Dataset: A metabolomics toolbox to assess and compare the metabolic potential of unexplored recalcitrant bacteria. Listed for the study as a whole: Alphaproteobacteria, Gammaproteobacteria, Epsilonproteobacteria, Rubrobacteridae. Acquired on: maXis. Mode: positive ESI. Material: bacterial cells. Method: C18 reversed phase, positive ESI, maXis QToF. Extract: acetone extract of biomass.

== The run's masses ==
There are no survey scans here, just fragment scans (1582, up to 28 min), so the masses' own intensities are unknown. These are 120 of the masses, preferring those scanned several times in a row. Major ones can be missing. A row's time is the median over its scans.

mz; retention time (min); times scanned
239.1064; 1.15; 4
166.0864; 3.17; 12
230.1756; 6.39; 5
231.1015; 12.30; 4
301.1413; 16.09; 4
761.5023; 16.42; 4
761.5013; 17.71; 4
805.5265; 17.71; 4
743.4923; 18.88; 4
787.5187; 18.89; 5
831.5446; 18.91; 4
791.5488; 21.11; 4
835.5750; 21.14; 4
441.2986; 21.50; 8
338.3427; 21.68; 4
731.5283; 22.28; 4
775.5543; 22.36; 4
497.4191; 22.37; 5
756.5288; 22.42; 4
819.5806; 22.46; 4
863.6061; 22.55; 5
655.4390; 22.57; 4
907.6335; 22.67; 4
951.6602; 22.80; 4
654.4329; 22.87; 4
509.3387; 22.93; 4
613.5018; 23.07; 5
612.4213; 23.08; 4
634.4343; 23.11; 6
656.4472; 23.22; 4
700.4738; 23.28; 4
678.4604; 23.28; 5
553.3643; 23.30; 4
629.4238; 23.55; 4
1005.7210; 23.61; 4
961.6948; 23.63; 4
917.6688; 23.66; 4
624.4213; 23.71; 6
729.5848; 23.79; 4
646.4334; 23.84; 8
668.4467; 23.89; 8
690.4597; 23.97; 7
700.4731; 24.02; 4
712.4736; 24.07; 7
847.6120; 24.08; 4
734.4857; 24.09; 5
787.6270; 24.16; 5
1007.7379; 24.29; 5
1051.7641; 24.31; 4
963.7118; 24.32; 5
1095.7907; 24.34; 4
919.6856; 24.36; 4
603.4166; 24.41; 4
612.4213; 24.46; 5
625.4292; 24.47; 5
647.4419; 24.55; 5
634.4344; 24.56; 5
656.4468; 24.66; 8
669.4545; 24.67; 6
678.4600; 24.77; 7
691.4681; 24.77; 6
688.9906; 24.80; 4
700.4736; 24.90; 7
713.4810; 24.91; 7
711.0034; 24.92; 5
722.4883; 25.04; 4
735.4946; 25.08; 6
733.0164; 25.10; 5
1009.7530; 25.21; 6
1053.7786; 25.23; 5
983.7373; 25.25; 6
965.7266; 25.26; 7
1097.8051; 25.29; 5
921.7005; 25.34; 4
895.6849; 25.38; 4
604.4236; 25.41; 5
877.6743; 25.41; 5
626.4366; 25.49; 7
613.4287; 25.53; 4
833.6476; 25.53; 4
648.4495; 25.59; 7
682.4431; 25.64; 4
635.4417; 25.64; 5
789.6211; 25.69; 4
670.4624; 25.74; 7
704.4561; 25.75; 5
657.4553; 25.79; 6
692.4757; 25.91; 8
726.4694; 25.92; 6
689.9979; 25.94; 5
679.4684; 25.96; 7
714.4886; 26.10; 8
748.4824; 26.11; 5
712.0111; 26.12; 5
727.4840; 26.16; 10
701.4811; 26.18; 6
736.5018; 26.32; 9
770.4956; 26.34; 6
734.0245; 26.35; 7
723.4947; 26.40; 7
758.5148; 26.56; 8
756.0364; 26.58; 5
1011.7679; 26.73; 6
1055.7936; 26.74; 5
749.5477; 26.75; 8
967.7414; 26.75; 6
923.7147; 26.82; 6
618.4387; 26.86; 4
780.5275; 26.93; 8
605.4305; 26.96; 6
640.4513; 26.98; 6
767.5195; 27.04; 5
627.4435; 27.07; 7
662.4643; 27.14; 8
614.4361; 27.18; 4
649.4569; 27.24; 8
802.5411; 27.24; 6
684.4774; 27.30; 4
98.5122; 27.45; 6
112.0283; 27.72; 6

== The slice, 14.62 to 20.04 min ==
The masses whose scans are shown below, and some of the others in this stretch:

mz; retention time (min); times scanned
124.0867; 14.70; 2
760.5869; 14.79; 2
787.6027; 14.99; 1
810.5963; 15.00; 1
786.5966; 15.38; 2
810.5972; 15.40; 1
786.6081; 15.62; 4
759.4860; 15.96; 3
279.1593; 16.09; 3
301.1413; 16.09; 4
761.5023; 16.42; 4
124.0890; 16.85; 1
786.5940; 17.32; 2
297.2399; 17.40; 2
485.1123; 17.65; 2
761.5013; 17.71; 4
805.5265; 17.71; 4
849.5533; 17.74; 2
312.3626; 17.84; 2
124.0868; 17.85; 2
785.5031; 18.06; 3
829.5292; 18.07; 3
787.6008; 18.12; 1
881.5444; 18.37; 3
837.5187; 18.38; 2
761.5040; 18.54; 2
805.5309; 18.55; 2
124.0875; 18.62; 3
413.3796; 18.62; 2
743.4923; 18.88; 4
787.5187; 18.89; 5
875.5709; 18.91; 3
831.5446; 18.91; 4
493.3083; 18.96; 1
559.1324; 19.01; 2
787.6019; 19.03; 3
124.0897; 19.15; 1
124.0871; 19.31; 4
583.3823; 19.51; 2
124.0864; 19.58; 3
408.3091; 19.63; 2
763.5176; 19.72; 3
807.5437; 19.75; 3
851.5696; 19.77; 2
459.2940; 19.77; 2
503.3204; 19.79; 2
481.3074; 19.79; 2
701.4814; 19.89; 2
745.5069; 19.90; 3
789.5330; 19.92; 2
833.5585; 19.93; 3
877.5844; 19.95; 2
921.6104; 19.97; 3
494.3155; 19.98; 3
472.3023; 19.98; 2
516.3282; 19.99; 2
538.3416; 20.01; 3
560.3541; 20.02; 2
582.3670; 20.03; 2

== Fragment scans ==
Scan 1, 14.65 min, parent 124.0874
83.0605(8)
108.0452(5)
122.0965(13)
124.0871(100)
Best ion formula, uncertain: C6H10N3+. A better scan would help confirm this.

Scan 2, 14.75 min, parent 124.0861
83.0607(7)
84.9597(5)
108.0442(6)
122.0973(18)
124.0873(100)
Best ion formula, uncertain: C6H10N3+.

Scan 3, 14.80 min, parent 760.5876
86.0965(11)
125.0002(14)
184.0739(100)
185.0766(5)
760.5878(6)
C42H83NO8P+; most likely C42H82NO8P as [M+H]+. No structure assigned. Confidence 0.93. Likely class: Glycerophospholipids.
Peak assignments: 760.5878 = C42H83NO8P+ precursor; 184.0739 = C5H15NO4P+; 125.0002 = C2H6O4P+; 86.0965 = C5H12N+

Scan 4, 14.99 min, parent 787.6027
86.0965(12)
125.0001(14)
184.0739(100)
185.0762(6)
Best ion formula, uncertain: C44H85NO8P+. The selected precursor is its M+1 isotope peak. Confidence 0.67.

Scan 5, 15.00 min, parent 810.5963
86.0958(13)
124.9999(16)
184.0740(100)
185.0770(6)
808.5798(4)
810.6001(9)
[M+H]+ of PC 38:4, C46H84NO8P (rule-based lipid annotation).
Peak assignments: 810.6001 = C46H85NO8P+ precursor; 184.0740 = C5H15NO4P+; 124.9999 = C2H6O4P+; 86.0958 = C5H12N+

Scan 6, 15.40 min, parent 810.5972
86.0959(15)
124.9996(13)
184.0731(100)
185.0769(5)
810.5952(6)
Lipid: PC 38:4 (C46H84NO8P, [M+H]+). Sum composition; the individual chains are not resolved.
Peak assignments: 810.5952 = C46H85NO8P+ precursor; 184.0731 = C5H15NO4P+; 124.9996 = C2H6O4P+; 86.0959 = C5H12N+

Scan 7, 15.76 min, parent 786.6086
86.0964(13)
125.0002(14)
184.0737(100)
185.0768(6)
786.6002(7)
Composition C44H85NO8P+; not identified further. Confidence 1.00.
Peak assignments: 786.6002 = C44H85NO8P+ precursor; 184.0737 = C5H15NO4P+; 125.0002 = C2H6O4P+; 86.0964 = C5H12N+

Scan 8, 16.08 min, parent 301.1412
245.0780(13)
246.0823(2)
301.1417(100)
C16H22NaO4+; most likely C16H22O4 as [M+Na]+. No structure assigned. A better scan would help confirm this. Confidence 0.82.
Peak assignments: 301.1417 = C16H22NaO4+ precursor; 245.0780 = C12H14NaO4+ (loss of C4H8)

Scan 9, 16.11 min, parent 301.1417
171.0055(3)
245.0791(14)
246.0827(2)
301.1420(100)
Likely Dibutyl phthalate, CCCCOC(=O)c1ccccc1C(=O)OCCCC or a close isomer (C16H22O4, [M+Na]+). Confidence 0.74.
Peak assignments: 301.1420 = C16H22NaO4+ precursor; 245.0791 = C12H14NaO4+ (loss of C4H8)

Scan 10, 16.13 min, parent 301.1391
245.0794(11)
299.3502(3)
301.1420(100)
[M+Na]+ of C16H22O4; a weak lead is Dibutyl phthalate, CCCCOC(=O)c1ccccc1C(=O)OCCCC or something close to it. Confidence 0.68. Likely class: Benzene and substituted derivatives. A better scan would help confirm this.
Peak assignments: 301.1420 = C16H22NaO4+ precursor; 245.0794 = C12H14NaO4+ (loss of C4H8)

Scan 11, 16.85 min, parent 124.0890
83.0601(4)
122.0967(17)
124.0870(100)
Best ion formula, uncertain: C6H10N3+.

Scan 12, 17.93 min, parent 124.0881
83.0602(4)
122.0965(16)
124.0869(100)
Best ion formula, uncertain: C6H10N3+.

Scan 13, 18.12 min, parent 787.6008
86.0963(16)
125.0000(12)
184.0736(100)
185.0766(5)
Best ion formula, uncertain: C44H85NO8P+. The selected precursor is its M+1 isotope peak. Confidence 0.60.

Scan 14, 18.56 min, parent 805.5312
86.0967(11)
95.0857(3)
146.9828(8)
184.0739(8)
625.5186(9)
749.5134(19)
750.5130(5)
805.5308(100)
Fragments with one fitting formula: 95.0857 C7H11+, 86.0967 C5H12N+.

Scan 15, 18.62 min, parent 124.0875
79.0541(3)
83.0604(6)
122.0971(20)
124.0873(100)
Best ion formula, uncertain: C6H10N3+.

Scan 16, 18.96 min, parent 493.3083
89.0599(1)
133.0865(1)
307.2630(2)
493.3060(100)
Best ion formula, uncertain: C30H41N2O4+. A better scan would help confirm this. Confidence 0.76.
Peak assignments: 493.3060 = C30H41N2O4+ precursor; 307.2630 = C20H35O2+

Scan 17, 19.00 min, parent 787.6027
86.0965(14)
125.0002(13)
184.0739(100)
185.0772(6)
Best ion formula, uncertain: C44H85NO8P+. The selected precursor is its M+1 isotope peak. Confidence 0.74.

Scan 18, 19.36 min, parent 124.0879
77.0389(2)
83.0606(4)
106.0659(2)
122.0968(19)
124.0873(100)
Best ion formula, uncertain: C6H10N3+.

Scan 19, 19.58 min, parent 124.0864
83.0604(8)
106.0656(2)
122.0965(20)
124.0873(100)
Best ion formula, uncertain: C6H10N3+. A better scan would help confirm this.

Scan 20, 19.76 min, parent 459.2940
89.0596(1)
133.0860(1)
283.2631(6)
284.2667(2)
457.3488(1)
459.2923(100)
Losses from the precursor: C6H8O6 to 283.2631. Fragments with one fitting formula: 89.0596 C4H9O2+. Often a marker: 89.0596 (polyethylene glycol unit); isomers are possible.

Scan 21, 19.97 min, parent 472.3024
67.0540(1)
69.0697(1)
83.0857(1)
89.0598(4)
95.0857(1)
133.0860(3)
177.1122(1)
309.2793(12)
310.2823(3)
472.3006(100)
Fragments with one fitting formula: 89.0598 C4H9O2+, 69.0697 C5H9+. Often a marker: 89.0598 (polyethylene glycol unit); isomers are possible.

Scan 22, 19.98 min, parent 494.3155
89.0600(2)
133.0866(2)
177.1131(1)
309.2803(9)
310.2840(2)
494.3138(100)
Fragments with one fitting formula: 133.0866 C6H13O3+, 89.0600 C4H9O2+. Often a marker: 133.0866 (polyethylene glycol unit), 89.0600 (polyethylene glycol unit); isomers are possible.

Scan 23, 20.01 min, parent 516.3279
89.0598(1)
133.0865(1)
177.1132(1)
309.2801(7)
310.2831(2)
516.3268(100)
Formula candidates: C25H46N3O8+ 0.12. Fragments with one fitting formula: 133.0865 C6H13O3+, 89.0598 C4H9O2+. Often a marker: 133.0865 (polyethylene glycol unit), 89.0598 (polyethylene glycol unit); isomers are possible.

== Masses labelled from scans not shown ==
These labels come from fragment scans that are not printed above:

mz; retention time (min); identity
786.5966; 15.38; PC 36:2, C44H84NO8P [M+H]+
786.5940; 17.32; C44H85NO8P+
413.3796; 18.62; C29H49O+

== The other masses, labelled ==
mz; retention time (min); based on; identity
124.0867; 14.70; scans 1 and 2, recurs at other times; tentatively C6H10N3+ (perhaps background, or a peak's tail)
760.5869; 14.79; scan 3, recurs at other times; probably C42H82NO8P [M+H]+ (perhaps background, or a peak's tail)
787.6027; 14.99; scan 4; perhaps an isotope peak of C44H85NO8P+
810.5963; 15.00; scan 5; PC 38:4, C46H84NO8P [M+H]+
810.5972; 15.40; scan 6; PC 38:4, C46H84NO8P [M+H]+
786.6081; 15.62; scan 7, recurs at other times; C44H85NO8P+ (perhaps background, or a peak's tail)
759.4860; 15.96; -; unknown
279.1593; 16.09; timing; probably [M+H]+ of the molecule that gives 301.1413 (likely Dibutyl phthalate or an isomer), usually a lab contaminant
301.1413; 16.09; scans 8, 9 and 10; likely Dibutyl phthalate or an isomer, C16H22O4 [M+Na]+, usually a lab contaminant
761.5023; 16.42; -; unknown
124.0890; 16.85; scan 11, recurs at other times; tentatively C6H10N3+ (perhaps background, or a peak's tail)
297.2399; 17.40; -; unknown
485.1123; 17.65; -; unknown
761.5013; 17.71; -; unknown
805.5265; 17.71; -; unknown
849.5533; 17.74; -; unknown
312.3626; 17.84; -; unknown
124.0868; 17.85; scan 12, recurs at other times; tentatively C6H10N3+ (perhaps background, or a peak's tail)
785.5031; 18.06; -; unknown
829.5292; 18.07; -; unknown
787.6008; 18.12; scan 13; perhaps an isotope peak of C44H85NO8P+
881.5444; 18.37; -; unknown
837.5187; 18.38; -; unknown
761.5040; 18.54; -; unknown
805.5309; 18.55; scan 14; unknown
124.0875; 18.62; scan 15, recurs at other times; tentatively C6H10N3+ (perhaps background, or a peak's tail)
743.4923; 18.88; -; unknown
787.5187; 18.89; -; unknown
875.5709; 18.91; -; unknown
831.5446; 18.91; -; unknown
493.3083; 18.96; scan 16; tentatively C30H41N2O4+
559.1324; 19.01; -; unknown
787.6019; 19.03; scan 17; perhaps an isotope peak of C44H85NO8P+
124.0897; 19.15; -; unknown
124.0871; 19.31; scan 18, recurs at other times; tentatively C6H10N3+ (perhaps background, or a peak's tail)
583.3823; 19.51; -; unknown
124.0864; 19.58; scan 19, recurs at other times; tentatively C6H10N3+ (perhaps background, or a peak's tail)
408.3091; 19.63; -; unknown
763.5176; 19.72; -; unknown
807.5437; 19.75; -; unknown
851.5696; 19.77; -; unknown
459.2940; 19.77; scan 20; unknown
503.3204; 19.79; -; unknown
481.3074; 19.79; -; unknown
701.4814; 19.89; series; likely a PEG-type polymer or detergent, one of a series 44.026 Da apart in neutral mass
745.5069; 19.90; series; likely a PEG-type polymer or detergent, one of a series 44.026 Da apart in neutral mass
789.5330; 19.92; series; likely a PEG-type polymer or detergent, one of a series 44.026 Da apart in neutral mass
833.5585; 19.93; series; likely a PEG-type polymer or detergent, one of a series 44.026 Da apart in neutral mass
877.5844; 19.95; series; likely a PEG-type polymer or detergent, one of a series 44.026 Da apart in neutral mass
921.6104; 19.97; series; likely a PEG-type polymer or detergent, one of a series 44.026 Da apart in neutral mass
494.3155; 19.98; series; likely a PEG-type polymer or detergent, one of a series 44.026 Da apart in neutral mass
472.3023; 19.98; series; likely a PEG-type polymer or detergent, one of a series 44.026 Da apart in neutral mass
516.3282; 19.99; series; likely a PEG-type polymer or detergent, one of a series 44.026 Da apart in neutral mass
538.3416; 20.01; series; likely a PEG-type polymer or detergent, one of a series 44.026 Da apart in neutral mass
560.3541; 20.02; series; likely a PEG-type polymer or detergent, one of a series 44.026 Da apart in neutral mass
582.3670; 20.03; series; likely a PEG-type polymer or detergent, one of a series 44.026 Da apart in neutral mass

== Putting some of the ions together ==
- At 16.09 min, 2 masses probably come from one molecule, likely Dibutyl phthalate or an isomer (C16H22O4), usually a lab contaminant: 301.1413 [M+Na]+ and 279.1593 [M+H]+.